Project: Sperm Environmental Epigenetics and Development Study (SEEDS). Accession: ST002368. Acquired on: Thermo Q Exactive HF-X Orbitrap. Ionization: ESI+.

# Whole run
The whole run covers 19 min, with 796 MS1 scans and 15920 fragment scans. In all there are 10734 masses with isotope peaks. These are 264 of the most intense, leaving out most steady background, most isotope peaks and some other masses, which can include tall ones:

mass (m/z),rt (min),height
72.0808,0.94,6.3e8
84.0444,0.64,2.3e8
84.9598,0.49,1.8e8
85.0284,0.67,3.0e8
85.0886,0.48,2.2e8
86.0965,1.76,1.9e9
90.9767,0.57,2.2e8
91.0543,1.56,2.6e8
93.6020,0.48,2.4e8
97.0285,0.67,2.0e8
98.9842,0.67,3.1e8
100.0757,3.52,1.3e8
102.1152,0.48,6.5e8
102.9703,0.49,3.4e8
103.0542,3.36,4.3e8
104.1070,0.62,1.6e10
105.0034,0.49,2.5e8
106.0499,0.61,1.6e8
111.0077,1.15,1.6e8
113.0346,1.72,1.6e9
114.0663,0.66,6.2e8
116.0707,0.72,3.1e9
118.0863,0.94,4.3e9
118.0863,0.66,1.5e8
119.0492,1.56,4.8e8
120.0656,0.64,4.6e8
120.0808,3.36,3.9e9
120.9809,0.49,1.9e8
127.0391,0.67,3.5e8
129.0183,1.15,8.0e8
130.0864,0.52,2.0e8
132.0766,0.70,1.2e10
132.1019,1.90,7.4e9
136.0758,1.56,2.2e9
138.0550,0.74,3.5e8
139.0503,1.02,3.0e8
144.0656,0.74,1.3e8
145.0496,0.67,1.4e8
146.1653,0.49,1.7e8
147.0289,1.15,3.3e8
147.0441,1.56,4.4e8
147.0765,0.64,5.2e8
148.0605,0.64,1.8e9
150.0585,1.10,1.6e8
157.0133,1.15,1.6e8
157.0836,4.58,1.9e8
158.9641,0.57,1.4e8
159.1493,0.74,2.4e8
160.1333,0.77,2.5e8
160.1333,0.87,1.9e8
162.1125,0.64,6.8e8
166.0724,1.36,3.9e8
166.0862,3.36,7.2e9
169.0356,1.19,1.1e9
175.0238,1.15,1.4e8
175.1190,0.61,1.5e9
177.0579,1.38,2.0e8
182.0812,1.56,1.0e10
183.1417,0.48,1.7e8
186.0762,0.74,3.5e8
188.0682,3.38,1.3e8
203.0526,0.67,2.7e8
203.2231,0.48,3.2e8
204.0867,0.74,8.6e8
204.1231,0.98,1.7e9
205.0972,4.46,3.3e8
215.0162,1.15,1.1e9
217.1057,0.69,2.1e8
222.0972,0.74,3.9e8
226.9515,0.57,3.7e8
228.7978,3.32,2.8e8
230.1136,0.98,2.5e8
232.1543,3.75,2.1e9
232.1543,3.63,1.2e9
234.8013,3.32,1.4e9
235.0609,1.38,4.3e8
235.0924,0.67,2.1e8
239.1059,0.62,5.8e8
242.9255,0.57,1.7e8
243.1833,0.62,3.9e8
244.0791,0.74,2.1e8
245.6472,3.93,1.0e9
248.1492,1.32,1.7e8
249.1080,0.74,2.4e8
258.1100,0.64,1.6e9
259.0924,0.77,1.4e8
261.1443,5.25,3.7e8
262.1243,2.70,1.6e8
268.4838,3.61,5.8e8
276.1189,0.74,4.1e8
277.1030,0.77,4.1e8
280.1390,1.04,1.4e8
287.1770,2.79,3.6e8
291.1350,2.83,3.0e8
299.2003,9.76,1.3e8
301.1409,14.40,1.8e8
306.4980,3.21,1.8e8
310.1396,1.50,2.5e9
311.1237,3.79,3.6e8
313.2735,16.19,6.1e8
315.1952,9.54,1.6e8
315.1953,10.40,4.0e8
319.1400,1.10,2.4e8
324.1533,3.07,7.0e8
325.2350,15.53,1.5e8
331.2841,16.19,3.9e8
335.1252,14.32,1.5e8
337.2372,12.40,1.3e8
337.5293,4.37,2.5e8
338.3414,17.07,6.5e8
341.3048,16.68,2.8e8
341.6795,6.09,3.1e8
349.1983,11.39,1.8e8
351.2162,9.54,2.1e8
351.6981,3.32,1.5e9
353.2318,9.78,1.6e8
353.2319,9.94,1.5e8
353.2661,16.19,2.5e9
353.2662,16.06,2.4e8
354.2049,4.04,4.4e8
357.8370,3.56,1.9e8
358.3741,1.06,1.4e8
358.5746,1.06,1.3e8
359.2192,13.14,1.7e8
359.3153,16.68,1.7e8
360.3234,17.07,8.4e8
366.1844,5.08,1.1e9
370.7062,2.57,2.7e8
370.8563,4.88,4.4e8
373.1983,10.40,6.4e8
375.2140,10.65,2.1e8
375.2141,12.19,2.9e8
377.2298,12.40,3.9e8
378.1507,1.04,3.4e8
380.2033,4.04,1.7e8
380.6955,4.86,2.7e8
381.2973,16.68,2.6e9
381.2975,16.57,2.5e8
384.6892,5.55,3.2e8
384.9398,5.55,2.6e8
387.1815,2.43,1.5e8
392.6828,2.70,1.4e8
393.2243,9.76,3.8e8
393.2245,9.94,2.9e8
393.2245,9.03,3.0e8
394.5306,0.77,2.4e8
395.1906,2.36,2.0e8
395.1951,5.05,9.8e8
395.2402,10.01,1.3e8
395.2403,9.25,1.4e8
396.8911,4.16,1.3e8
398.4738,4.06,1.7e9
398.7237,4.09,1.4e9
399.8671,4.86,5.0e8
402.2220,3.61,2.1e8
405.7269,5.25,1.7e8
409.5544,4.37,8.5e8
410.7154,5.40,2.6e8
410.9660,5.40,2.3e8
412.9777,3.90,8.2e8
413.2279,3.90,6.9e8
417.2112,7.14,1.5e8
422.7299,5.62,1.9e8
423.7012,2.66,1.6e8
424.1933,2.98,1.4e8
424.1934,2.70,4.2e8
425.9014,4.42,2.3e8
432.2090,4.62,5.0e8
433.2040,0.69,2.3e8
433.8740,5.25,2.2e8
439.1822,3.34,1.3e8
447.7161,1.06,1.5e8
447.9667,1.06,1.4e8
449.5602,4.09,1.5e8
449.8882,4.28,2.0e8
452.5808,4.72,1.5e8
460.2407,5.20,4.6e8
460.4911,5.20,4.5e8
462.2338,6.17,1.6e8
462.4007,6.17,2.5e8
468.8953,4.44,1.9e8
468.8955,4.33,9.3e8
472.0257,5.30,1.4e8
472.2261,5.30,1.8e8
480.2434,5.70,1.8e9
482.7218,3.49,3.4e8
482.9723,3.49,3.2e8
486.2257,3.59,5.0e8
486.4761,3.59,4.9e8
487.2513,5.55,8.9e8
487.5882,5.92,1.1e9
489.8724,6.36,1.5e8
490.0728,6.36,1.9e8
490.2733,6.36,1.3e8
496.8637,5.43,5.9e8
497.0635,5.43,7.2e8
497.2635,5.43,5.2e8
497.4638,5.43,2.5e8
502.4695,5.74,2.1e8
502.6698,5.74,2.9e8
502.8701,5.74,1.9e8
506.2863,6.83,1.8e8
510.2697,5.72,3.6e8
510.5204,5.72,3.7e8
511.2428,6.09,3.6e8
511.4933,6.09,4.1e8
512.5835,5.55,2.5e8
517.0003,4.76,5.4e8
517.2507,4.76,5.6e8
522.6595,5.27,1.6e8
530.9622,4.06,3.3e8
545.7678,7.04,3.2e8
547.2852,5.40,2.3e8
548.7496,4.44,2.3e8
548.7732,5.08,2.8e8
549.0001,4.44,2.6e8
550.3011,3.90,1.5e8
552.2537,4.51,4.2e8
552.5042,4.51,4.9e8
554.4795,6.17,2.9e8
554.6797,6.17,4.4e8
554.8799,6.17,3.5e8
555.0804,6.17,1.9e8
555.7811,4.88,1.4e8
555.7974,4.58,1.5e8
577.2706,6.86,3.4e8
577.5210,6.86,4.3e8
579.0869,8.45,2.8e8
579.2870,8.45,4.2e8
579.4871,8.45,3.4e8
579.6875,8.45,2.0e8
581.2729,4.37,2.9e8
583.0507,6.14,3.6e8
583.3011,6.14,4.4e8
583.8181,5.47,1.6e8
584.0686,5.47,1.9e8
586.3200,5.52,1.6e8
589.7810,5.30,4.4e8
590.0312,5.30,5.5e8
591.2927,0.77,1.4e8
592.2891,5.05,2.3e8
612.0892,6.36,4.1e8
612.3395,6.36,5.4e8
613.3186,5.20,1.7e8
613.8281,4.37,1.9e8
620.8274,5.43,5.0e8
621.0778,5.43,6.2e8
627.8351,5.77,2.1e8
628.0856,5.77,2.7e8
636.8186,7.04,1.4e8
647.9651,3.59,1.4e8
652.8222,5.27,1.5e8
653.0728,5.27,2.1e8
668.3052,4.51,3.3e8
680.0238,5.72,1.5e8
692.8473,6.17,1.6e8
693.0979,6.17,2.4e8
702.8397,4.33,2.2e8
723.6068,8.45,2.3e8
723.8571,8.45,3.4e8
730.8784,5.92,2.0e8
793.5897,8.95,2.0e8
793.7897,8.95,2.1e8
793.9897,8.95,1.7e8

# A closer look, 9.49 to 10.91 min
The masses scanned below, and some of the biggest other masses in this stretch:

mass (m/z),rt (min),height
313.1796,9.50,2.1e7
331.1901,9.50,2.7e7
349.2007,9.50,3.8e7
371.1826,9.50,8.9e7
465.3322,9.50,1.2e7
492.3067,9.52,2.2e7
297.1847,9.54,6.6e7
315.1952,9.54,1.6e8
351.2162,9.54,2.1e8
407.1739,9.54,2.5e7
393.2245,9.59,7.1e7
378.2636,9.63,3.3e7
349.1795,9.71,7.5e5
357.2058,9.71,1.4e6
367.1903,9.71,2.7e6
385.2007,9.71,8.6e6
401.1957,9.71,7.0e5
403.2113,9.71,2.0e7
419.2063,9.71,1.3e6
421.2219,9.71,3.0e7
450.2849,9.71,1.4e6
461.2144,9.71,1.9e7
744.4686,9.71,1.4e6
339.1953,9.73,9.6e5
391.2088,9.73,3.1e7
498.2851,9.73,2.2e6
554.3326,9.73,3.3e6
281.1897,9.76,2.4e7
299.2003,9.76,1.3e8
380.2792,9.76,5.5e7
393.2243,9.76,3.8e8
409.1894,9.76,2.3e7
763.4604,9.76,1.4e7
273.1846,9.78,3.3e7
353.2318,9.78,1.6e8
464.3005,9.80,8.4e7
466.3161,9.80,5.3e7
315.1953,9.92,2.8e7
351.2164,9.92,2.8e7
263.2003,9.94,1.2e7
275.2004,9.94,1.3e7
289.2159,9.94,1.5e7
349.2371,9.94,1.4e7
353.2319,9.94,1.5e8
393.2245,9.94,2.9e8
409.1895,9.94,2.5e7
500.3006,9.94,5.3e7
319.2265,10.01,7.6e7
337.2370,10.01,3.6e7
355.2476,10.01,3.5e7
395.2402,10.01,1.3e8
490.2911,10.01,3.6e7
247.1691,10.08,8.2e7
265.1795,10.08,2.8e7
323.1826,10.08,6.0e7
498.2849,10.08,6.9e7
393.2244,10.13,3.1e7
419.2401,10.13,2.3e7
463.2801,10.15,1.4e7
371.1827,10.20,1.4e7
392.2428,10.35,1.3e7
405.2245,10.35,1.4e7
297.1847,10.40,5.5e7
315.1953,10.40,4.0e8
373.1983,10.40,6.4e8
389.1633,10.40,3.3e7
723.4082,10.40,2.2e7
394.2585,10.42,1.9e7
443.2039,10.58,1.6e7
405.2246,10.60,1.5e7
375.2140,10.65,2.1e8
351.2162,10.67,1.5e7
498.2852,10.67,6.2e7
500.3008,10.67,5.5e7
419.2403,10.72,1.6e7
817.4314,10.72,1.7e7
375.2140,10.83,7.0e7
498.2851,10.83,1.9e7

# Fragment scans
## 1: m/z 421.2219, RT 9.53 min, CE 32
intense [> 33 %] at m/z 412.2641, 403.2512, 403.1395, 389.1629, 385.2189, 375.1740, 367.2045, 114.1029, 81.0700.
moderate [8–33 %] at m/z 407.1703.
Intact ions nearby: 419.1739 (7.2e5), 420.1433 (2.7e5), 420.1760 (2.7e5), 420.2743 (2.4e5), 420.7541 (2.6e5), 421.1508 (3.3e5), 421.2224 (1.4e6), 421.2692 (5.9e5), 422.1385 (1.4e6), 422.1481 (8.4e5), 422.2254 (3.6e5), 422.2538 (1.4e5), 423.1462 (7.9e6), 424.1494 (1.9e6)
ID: Fragments with one fitting formula: 114.1029 C5H12N3+, 81.0700 C6H9+. No confident formula. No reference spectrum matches.

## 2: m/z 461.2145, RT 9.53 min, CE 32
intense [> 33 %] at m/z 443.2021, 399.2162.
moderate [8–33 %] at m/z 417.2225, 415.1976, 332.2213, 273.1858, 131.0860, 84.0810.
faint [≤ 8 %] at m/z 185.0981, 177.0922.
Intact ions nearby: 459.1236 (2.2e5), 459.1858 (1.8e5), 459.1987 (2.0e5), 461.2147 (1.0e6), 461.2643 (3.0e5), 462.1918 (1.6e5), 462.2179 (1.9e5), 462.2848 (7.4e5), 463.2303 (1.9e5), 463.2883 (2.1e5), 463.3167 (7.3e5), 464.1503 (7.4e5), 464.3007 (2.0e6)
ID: Fragments with one fitting formula: 131.0860 C10H11+, 84.0810 C5H10N+. No confident formula. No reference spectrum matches.

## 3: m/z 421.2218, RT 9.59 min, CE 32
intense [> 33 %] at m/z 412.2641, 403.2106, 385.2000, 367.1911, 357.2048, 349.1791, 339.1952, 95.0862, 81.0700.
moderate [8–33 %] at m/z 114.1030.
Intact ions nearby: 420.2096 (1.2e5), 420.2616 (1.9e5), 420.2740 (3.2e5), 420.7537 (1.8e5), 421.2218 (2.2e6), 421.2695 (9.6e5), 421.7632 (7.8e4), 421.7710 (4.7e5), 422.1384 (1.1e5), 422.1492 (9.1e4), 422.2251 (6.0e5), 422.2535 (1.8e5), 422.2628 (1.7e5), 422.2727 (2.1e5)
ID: Mass differences fit H2O to 403.2106, 2 H2O to 385.2000, 3 H2O to 367.1911. Fragments with one fitting formula: 114.1030 C5H12N3+, 95.0862 C7H11+, 81.0700 C6H9+. No confident formula. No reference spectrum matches.

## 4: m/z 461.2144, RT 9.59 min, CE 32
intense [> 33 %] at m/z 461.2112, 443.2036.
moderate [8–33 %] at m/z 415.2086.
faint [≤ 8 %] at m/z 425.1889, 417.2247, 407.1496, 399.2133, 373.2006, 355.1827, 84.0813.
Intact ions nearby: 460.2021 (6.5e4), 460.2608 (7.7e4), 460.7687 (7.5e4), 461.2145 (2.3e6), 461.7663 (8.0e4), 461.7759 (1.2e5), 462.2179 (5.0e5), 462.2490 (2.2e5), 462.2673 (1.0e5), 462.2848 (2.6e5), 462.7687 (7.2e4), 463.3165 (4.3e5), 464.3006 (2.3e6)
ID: Mass differences fit H2O to 443.2036, CO2 to 417.2247, CH2O2 to 415.2086. Fragments with one fitting formula: 84.0813 C5H10N+. No confident formula. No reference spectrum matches.

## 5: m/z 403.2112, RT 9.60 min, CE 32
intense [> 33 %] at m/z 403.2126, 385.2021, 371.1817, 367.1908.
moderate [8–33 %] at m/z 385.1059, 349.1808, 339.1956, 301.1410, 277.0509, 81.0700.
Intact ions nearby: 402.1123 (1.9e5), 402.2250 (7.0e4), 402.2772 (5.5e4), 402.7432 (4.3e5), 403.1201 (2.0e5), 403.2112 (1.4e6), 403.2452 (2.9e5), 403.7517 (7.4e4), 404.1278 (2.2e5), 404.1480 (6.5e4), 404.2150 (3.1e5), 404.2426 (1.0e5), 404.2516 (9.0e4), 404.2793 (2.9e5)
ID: Composition C23H31O6+; not identified further. A better scan would help confirm this.

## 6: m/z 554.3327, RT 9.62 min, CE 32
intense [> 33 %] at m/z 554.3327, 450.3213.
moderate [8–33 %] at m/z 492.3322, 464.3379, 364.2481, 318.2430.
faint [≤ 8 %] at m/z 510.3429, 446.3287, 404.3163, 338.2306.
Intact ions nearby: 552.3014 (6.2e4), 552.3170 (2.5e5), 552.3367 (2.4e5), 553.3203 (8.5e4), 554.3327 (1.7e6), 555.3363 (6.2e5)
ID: Formula only (level 4): ion C29H48NO9+; adduct uncertain.
Fragment ions:
- m/z 554.3327 C29H48NO9+ (precursor)
- m/z 510.3429 C28H48NO7+ loss of CO2
- m/z 492.3322 C28H46NO6+ loss of CH2O3
- m/z 464.3379 C27H46NO5+ loss of C2H2O4
- m/z 450.3213 C26H44NO5+ loss of C3H4O4
- m/z 404.3163 C25H42NO3+ loss of C4H6O6
- m/z 364.2481 C21H34NO4+ loss of C8H14O5
- m/z 318.2430 C20H32NO2+

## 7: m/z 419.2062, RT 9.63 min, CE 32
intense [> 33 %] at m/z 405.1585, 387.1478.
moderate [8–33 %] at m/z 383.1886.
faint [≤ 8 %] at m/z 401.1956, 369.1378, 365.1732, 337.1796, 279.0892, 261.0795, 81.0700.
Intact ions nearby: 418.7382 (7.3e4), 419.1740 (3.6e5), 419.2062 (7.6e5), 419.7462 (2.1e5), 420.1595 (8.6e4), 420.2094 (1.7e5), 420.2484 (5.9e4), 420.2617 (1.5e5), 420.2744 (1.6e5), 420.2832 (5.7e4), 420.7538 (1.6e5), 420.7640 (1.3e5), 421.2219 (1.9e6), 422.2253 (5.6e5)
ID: Best ion formula, uncertain: C23H31O7+. Some main peaks are unassigned, so the spectrum may be mixed.

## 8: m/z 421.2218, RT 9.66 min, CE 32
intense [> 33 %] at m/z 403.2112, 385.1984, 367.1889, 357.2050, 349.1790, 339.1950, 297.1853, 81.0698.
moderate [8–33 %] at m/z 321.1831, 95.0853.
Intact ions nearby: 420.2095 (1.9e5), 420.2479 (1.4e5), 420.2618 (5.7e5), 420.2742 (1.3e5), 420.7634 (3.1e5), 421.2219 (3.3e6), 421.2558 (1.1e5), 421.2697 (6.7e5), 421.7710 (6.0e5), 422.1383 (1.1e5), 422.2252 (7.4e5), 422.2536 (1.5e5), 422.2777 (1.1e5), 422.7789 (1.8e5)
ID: Mass differences fit H2O to 403.2112, CH2O2 + H2O to 357.2050. Fragments with one fitting formula: 95.0853 C7H11+, 81.0698 C6H9+. No confident formula. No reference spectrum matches.

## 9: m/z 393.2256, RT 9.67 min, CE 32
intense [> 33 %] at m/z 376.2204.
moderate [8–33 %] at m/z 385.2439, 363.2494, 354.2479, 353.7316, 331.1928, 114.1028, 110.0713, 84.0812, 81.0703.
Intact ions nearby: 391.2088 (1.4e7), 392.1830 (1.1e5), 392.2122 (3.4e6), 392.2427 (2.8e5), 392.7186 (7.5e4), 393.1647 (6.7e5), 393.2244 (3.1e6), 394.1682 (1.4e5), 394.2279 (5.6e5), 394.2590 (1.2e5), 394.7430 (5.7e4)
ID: Fragments with one fitting formula: 114.1028 C5H12N3+, 110.0713 C5H8N3+, 84.0812 C5H10N+, 81.0703 C6H9+. No confident formula. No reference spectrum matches.

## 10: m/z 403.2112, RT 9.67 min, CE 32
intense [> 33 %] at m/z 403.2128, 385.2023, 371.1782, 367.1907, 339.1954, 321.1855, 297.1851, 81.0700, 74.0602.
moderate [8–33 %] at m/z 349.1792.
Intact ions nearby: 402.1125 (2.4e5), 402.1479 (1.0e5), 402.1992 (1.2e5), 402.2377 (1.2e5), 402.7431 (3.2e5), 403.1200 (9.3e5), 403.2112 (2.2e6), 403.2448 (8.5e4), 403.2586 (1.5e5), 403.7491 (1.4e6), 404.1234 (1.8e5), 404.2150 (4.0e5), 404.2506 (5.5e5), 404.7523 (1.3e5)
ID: Mass differences fit 2 H2O to 367.1907, 3 H2O to 349.1792, CH2O2 + H2O to 339.1954. Fragments with one fitting formula: 81.0700 C6H9+, 74.0602 C3H8NO+. No confident formula. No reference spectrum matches. The spectrum may be mixed.

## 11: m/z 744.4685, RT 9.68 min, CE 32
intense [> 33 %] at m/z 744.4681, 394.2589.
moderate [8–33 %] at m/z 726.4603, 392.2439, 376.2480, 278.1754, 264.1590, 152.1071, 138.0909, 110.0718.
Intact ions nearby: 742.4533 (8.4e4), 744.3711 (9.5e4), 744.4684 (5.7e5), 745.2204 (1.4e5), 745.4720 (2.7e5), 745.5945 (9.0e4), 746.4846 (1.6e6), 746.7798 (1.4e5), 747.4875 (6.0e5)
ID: Mass differences fit H2O to 726.4603. Fragments with one fitting formula: 152.1071 C9H14NO+, 110.0718 C5H8N3+. Candidate ion formulas, none certain: C43H62N5O6+ 0.09. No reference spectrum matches.

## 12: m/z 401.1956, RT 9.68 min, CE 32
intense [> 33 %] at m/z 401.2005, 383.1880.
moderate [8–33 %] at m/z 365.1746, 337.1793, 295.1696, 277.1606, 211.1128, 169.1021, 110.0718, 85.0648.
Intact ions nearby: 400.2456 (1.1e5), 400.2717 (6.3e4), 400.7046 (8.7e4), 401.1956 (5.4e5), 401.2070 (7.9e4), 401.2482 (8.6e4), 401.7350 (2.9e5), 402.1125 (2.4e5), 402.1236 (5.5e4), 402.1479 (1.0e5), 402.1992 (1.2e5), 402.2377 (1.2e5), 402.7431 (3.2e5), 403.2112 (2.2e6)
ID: Mass differences fit 2 H2O to 365.1746, CH2O2 + H2O to 337.1793. Fragments with one fitting formula: 110.0718 C5H8N3+, 85.0648 C5H9O+. No confident formula. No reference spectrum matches. The spectrum may be mixed.

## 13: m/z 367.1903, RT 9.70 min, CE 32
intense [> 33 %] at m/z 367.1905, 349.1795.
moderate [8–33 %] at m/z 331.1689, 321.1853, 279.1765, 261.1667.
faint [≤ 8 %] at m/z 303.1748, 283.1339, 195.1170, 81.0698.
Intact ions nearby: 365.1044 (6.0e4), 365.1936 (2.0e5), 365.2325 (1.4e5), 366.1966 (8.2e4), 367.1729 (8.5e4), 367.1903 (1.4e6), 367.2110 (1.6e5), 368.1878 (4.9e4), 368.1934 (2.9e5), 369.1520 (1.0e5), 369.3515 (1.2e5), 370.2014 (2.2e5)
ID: Comes out with scan 5, and together they fit one molecule, C23H30O6, as [M+H]+ there and [M+H-2H2O]+ here. That would make the ion C23H27O4+.
Fragment ions:
- m/z 367.1905 C23H27O4+ (precursor)
- m/z 349.1795 C23H25O3+ loss of H2O
- m/z 331.1689 C23H23O2+ loss of 2 H2O
- m/z 321.1853 C22H25O2+ loss of CH2O2
- m/z 303.1748 C22H23O+ loss of CH2O2 + H2O
- m/z 283.1339 C18H19O3+ loss of C5H8O
- m/z 195.1170 C15H15+ loss of C8H12O4
- m/z 81.0698 C6H9+

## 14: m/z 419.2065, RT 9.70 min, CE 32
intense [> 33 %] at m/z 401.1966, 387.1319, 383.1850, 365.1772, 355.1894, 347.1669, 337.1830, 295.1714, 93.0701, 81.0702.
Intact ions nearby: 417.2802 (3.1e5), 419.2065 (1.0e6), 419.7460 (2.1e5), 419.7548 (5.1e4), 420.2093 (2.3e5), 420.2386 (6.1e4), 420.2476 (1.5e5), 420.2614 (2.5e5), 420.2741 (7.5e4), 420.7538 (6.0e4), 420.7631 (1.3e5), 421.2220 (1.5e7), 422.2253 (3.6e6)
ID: Mass differences fit H2O to 401.1966, 2 H2O to 383.1850. Fragments with one fitting formula: 93.0701 C7H9+, 81.0702 C6H9+. No confident formula. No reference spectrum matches.

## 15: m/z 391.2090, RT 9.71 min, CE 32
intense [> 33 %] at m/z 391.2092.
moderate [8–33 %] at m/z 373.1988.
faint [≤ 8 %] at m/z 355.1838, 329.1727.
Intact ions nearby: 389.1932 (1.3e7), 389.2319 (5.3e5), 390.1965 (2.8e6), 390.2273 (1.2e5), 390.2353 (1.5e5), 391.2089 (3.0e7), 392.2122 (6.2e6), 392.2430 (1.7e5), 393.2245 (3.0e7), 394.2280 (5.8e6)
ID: Composition C20H32NaO6+; not identified further. Confidence 0.99.
Fragment ions:
- m/z 391.2092 C20H32NaO6+ (precursor)
- m/z 373.1988 C20H30NaO5+ loss of H2O
- m/z 329.1727 C18H26NaO4+ loss of C2H6O2

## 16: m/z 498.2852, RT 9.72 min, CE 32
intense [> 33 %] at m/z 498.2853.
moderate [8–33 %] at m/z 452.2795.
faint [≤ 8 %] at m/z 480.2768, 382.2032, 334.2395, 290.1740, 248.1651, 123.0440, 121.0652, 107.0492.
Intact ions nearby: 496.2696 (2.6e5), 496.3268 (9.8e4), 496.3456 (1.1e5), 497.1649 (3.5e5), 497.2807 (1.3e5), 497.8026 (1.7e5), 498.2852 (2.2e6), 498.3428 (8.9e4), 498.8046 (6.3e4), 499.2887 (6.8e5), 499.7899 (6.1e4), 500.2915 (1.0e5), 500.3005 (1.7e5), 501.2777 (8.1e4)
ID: C29H40NO6+; most likely C29H39NO6 as [M+H]+. No structure assigned. Confidence 0.72.
Fragment ions:
- m/z 498.2853 C29H40NO6+ (precursor)
- m/z 452.2795 C28H38NO4+ loss of CH2O2
- m/z 248.1651 C15H22NO2+
- m/z 123.0440 C7H7O2+
- m/z 121.0652 C8H9O+
- m/z 107.0492 C7H7O+

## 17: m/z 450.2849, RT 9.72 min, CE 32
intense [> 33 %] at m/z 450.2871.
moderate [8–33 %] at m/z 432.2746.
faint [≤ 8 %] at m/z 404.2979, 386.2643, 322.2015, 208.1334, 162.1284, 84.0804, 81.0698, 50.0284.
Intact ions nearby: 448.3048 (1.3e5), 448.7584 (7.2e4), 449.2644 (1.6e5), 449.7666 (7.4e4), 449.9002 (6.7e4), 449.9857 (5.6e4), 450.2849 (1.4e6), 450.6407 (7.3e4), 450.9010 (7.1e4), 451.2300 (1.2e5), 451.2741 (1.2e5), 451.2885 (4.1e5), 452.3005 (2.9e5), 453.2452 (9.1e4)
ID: Best ion formula, uncertain: C25H40NO6+. Confidence 0.86.
Fragment ions:
- m/z 450.2871 C25H40NO6+ (precursor)
- m/z 432.2746 C25H38NO5+ loss of H2O
- m/z 322.2015 C18H28NO4+ loss of C7H12O2
- m/z 208.1334 C12H18NO2+
- m/z 162.1284 C11H16N+
- m/z 84.0804 C5H10N+
- m/z 81.0698 C6H9+

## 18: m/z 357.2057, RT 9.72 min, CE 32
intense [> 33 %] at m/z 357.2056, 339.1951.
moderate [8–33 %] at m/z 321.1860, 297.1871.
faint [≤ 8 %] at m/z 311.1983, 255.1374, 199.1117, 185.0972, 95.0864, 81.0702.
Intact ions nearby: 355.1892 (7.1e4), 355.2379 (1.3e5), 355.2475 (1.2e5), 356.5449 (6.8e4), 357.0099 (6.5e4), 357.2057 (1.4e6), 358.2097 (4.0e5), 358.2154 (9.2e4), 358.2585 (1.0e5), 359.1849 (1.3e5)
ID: Composition C22H29O4+; not identified further. Confidence 0.99.
Fragment ions:
- m/z 357.2056 C22H29O4+ (precursor)
- m/z 339.1951 C22H27O3+ loss of H2O
- m/z 321.1860 C22H25O2+ loss of 2 H2O
- m/z 255.1374 C17H19O2+ loss of C5H10O2
- m/z 199.1117 C14H15O+ loss of C8H14O3
- m/z 185.0972 C13H13O+ loss of C9H16O3
- m/z 95.0864 C7H11+
- m/z 81.0702 C6H9+

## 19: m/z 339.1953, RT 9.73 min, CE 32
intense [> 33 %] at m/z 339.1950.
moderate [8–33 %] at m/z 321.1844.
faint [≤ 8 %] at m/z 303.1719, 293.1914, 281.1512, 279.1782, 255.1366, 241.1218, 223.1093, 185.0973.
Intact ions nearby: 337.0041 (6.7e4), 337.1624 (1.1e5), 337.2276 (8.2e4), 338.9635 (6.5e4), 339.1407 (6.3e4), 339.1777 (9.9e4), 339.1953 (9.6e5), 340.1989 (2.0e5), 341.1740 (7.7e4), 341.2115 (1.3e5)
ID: Elutes with scan 18, whose fragments include this mass, so it may be a piece formed before the scan. From this scan alone: Composition C22H27O3+; not identified further. Confidence 0.99.
Fragment ions:
- m/z 339.1950 C22H27O3+ (precursor)
- m/z 321.1844 C22H25O2+ loss of H2O
- m/z 241.1218 C16H17O2+ loss of C6H10O

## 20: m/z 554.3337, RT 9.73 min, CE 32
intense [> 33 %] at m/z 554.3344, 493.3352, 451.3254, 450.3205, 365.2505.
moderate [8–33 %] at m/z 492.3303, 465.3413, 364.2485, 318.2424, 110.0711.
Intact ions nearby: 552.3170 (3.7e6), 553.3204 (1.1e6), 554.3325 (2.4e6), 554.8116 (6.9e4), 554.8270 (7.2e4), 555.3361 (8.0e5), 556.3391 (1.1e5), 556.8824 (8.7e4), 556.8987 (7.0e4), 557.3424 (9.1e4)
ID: Fragments with one fitting formula: 110.0711 C5H8N3+. No confident formula. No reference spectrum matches.

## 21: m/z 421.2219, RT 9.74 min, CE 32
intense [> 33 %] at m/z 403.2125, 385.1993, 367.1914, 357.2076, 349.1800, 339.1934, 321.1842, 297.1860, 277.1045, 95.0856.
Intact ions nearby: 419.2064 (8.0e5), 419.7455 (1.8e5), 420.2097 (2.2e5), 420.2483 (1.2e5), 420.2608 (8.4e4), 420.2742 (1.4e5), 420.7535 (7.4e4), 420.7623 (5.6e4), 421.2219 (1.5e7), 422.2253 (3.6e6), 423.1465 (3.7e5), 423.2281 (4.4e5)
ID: Best ion formula, uncertain: C23H33O7+. Confidence 0.81.
Possible structures for C23H32O7 [M+H]+ (probability):
- Strophadogenin, CC12CCC3C(CCC4(O)CC(O)CCC34C=O)C1(O)CC(O)C2C1=CC(=O)OC1: 0.04
- CC12CCC3C(CCC4(O)CC(O)CCC34C(=O)O)C1(O)CCC2C1=CC(=O)OC1: 0.03
- CC12C(O)CC3C(CCC4(O)CC(O)CCC34C=O)C1(O)CCC2C1=CC(=O)OC1: 0.03
- none of these: 0.90
Fragment ions:
- m/z 403.2125 C23H31O6+ loss of H2O
- m/z 367.1914 C23H27O4+ loss of 3 H2O
- m/z 357.2076 C22H29O4+ loss of CH2O2 + H2O
- m/z 349.1800 C23H25O3+
- m/z 321.1842 C22H25O2+
- m/z 297.1860 C20H25O2+ loss of C3H8O5
- m/z 95.0856 C7H11+

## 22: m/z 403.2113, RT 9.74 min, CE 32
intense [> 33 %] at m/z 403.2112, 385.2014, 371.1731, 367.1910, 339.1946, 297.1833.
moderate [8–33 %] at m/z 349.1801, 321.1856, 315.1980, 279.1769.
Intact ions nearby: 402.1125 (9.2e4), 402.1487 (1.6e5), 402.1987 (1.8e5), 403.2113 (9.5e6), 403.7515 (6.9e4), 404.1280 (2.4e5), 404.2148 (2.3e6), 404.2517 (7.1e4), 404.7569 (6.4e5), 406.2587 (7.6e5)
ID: Elutes with scan 21, and the two masses fit one molecule, C23H32O7, as [M+H]+ there and [M+H-H2O]+ here. So this ion is probably C23H31O6+.
Fragment ions:
- m/z 403.2112 C23H31O6+ (precursor)
- m/z 385.2014 C23H29O5+ loss of H2O
- m/z 367.1910 C23H27O4+ loss of 2 H2O
- m/z 349.1801 C23H25O3+ loss of 3 H2O
- m/z 339.1946 C22H27O3+ loss of CH2O2 + H2O
- m/z 321.1856 C22H25O2+

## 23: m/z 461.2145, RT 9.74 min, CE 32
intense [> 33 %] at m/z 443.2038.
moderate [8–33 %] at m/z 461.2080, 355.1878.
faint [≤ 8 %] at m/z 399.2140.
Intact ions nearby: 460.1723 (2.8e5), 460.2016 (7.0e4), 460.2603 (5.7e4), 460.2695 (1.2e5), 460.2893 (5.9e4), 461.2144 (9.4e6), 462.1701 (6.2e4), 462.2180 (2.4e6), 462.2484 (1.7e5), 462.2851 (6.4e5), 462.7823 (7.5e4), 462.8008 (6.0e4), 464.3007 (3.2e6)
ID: C23H34NaO8+; most likely C23H34O8 as [M+Na]+. No structure assigned. Confidence 0.94.
Fragment ions:
- m/z 443.2038 C23H32NaO7+ loss of H2O
- m/z 399.2140 C22H32NaO5+ loss of CH2O3
- m/z 355.1878 C20H28NaO4+ loss of C3H6O4

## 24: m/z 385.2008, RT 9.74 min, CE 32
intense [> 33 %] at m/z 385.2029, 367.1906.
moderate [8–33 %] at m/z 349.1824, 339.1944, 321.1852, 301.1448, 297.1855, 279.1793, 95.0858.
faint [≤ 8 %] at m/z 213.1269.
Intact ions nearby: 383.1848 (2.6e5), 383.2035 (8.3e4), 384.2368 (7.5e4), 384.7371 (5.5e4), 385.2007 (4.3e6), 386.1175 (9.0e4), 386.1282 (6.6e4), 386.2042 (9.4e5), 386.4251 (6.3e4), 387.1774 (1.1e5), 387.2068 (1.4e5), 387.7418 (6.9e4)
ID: Elutes with scan 5, and the two masses fit one molecule, C23H30O6, as [M+H]+ there and [M+H-H2O]+ here. So this ion is probably C23H29O5+.
Fragment ions:
- m/z 385.2029 C23H29O5+ (precursor)
- m/z 367.1906 C23H27O4+ loss of H2O
- m/z 321.1852 C22H25O2+ loss of CH2O2 + H2O
- m/z 301.1448 C18H21O4+ loss of C5H8O
- m/z 297.1855 C20H25O2+ loss of C3H4O3
- m/z 213.1269 C15H17O+ loss of C8H12O4
- m/z 95.0858 C7H11+

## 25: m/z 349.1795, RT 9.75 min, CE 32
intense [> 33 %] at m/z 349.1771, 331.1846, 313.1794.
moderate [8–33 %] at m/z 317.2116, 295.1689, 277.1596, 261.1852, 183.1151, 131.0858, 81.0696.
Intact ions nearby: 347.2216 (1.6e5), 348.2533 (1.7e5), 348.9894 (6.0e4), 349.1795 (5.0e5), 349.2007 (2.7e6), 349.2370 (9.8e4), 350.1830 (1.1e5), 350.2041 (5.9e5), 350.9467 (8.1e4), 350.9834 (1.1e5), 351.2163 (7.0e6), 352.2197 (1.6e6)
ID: Elutes with scan 21, which has this ion among its fragments, so it may be a piece formed before the scan. Without that clue: Fragments with one fitting formula: 131.0858 C10H11+, 81.0696 C6H9+. No confident formula. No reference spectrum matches. The spectrum may be mixed.

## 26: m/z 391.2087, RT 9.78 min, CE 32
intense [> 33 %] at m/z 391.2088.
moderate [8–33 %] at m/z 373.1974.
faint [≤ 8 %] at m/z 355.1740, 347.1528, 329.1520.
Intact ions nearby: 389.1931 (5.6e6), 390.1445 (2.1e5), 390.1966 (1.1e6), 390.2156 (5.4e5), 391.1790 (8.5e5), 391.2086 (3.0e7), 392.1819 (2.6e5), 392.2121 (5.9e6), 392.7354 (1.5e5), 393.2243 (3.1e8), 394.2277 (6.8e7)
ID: Best ion formula, uncertain: C20H32NaO6+.

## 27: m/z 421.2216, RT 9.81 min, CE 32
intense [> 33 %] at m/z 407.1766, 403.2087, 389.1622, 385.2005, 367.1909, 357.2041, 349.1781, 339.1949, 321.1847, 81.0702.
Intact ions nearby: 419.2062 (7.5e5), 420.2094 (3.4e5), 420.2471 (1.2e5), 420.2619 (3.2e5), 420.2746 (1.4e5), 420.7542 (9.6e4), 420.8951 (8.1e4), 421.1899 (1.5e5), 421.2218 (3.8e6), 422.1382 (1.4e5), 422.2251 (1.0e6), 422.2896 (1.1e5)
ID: Best ion formula, uncertain: C23H33O7+. A better scan would help confirm this. Confidence 0.88.
Possible structures for C23H32O7 [M+H]+ (probability):
- CC12CCC3C(CCC4(O)CC(O)CCC34C(=O)O)C1(O)CCC2C1=CC(=O)OC1: 0.17
- none of these: 0.83
Fragment ions:
- m/z 385.2005 C23H29O5+ loss of 2 H2O
- m/z 367.1909 C23H27O4+ loss of 3 H2O
- m/z 339.1949 C22H27O3+
- m/z 321.1847 C22H25O2+
- m/z 81.0702 C6H9+

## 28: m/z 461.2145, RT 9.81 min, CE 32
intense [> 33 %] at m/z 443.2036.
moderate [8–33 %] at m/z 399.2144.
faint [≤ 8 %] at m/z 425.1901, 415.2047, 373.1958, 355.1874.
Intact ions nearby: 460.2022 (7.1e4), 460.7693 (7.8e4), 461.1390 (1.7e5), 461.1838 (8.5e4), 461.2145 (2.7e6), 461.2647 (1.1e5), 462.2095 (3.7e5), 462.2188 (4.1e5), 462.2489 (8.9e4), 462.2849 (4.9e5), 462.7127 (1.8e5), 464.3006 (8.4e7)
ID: C23H34NaO8+; most likely C23H34O8 as [M+Na]+. No structure assigned. A better scan would help confirm this. Confidence 0.72.
Fragment ions:
- m/z 443.2036 C23H32NaO7+ loss of H2O
- m/z 399.2144 C22H32NaO5+ loss of CH2O3
- m/z 355.1874 C20H28NaO4+ loss of C3H6O4

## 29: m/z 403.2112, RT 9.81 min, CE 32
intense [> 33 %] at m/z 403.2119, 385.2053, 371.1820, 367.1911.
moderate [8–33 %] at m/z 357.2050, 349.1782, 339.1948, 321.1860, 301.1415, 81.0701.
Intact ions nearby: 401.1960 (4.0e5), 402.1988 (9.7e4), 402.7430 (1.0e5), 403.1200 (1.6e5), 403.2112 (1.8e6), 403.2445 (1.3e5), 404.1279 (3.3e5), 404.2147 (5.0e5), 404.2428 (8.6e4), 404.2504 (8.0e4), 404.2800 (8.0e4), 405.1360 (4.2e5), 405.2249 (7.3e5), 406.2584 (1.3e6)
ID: Appears at about the same time as scan 21, and the two masses fit one molecule, C23H32O7, as [M+H]+ there and [M+H-H2O]+ here. So this ion is probably C23H31O6+.

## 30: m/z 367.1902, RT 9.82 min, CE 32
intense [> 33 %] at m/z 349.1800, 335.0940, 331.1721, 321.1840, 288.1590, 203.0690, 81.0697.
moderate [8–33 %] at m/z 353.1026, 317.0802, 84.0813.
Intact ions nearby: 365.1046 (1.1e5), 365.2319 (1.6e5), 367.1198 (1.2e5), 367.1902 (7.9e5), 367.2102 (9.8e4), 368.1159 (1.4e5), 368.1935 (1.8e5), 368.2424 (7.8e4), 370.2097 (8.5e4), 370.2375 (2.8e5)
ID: This mass peaks at the same time as that of scan 5, and the two masses fit one molecule, C23H30O6, as [M+H]+ there and [M+H-2H2O]+ here. Without that clue: Mass differences fit H2O to 349.1800, CH2O2 to 321.1840. Fragments with one fitting formula: 84.0813 C5H10N+, 81.0697 C6H9+. No confident formula. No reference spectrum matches.

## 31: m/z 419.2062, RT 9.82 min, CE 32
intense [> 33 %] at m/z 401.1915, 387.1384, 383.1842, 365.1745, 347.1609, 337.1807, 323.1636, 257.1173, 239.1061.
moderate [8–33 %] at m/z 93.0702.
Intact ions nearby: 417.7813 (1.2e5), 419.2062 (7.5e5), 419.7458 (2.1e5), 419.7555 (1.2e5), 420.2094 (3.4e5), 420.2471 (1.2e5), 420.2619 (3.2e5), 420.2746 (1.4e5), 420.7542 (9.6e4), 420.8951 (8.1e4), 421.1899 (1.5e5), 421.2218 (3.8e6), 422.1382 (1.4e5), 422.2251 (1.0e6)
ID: Composition C23H31O7+; not identified further. Confidence 0.94.
Fragment ions:
- m/z 365.1745 C23H25O4+ loss of 3 H2O
- m/z 337.1807 C22H25O3+
- m/z 323.1636 C21H23O3+
- m/z 257.1173 C16H17O3+ loss of C7H14O4
- m/z 239.1061 C16H15O2+ loss of C7H16O5
- m/z 93.0702 C7H9+

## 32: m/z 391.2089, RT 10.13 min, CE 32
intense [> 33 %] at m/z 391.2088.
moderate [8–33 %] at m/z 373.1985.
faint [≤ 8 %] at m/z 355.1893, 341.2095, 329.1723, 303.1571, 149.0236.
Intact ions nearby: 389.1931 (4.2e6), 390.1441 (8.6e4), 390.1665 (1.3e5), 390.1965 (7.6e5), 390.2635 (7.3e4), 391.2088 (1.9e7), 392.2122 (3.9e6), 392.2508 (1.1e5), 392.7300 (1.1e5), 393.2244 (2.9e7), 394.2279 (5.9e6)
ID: C20H32NaO6+; most likely C20H32O6 as [M+Na]+. No structure assigned. Confidence 0.99.
Fragment ions:
- m/z 391.2088 C20H32NaO6+ (precursor)
- m/z 373.1985 C20H30NaO5+ loss of H2O
- m/z 329.1723 C18H26NaO4+ loss of C2H6O2
- m/z 303.1571 C16H24NaO4+ loss of C4H8O2
- m/z 149.0236 C8H5O3+

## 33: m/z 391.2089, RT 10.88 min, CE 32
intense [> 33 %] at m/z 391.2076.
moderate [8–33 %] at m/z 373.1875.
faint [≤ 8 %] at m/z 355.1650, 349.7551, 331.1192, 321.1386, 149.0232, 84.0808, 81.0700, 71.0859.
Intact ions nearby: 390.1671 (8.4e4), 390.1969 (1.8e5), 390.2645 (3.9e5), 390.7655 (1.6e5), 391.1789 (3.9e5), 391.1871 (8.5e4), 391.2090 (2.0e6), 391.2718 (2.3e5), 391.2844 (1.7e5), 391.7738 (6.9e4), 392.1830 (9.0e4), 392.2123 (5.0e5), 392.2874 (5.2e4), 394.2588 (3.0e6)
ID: Fragments with one fitting formula: 84.0808 C5H10N+, 81.0700 C6H9+, 71.0859 C5H11+. No confident formula. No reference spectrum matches.

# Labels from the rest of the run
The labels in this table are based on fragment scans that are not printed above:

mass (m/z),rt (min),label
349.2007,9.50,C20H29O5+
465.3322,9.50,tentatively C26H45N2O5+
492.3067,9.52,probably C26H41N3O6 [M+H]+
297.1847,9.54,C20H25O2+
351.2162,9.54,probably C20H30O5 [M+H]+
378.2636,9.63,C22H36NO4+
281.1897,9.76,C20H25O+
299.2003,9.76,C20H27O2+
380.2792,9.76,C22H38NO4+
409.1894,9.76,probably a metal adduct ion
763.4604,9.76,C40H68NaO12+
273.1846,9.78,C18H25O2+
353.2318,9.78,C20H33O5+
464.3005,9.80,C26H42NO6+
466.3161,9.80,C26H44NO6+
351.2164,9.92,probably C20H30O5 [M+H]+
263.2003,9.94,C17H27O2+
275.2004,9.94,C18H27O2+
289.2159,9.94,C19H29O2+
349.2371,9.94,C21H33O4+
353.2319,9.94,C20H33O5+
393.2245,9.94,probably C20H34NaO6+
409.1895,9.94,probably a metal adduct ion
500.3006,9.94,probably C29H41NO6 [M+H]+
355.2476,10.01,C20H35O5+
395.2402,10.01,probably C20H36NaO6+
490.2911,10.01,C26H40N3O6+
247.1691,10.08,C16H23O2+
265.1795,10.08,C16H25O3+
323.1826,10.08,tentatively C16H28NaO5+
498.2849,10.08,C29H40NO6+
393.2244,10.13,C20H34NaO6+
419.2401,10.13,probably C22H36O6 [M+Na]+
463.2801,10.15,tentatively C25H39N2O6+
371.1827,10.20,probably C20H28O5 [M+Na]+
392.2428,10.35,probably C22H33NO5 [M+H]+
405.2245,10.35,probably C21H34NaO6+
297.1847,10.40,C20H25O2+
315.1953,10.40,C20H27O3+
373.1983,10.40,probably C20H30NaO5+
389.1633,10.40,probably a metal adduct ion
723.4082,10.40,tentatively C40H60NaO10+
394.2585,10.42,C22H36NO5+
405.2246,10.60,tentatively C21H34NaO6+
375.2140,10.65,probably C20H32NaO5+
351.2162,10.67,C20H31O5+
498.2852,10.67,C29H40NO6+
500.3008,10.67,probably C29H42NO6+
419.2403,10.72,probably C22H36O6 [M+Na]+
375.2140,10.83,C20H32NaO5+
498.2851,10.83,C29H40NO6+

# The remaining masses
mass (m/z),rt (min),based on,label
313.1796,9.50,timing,probably [M+H-2H2O]+ of the molecule that gives 349.2007 (C20H28O5)
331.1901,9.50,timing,probably [M+H-H2O]+ of the molecule that gives 349.2007 (C20H28O5)
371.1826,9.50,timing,probably [M+Na]+ of the molecule that gives 349.2007 (C20H28O5)
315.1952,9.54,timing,probably [M+H-2H2O]+ of the molecule that gives 351.2162 (C20H30O5)
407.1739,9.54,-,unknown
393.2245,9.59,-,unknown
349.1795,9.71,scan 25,unknown
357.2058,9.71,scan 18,C22H29O4+
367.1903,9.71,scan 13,C23H27O4+
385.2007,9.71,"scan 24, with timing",probably [M+H-2H2O]+ of the molecule that gives 421.2219 (tentatively C23H32O7)
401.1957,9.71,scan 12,unknown
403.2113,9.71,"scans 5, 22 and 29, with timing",probably [M+H-H2O]+ of the molecule that gives 421.2219 (tentatively C23H32O7)
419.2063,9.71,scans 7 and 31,tentatively C23H31O7+ (the spectrum may be mixed)
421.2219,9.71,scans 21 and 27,"tentatively C23H33O7+, which with 403.2113 and 385.2007 fits [M+H]+ of C23H32O7"
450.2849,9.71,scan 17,tentatively C25H40NO6+
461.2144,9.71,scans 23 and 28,probably C23H34O8 [M+Na]+
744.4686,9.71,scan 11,unknown
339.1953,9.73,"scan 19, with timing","C22H27O3+, probably an in-source fragment of the molecule that gives 357.2058 (C22H29O4+)"
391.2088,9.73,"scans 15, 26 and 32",probably C20H32O6 [M+Na]+
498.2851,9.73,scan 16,probably C29H39NO6 [M+H]+
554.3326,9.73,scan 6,C29H48NO9+
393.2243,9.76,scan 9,unknown
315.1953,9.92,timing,probably [M+H-2H2O]+ of the molecule that gives 351.2164 (C20H30O5)
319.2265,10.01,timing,probably [M+H-2H2O]+ of the molecule that gives 355.2476 (C20H34O5)
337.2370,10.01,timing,probably [M+H-H2O]+ of the molecule that gives 355.2476 (C20H34O5)
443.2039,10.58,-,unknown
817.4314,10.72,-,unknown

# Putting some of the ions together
- At 9.50 min, 4 masses probably come from one molecule, C20H28O5: 349.2007 [M+H]+, 371.1826 [M+Na]+, 331.1901 [M+H-H2O]+ and 313.1796 [M+H-2H2O]+.
- At 9.54 min, 2 masses probably come from one molecule, C20H30O5: 351.2162 [M+H]+ and 315.1952 [M+H-2H2O]+.
- At 9.71 min, 3 masses probably come from one molecule, C23H32O7: 421.2219 [M+H]+, 403.2113 [M+H-H2O]+ and 385.2007 [M+H-2H2O]+.
- At 9.92 min, 2 masses probably come from one molecule, C20H30O5: 351.2164 [M+H]+ and 315.1953 [M+H-2H2O]+.
- At 10.01 min, 3 masses probably come from one molecule, C20H34O5: 355.2476 [M+H]+, 337.2370 [M+H-H2O]+ and 319.2265 [M+H-2H2O]+.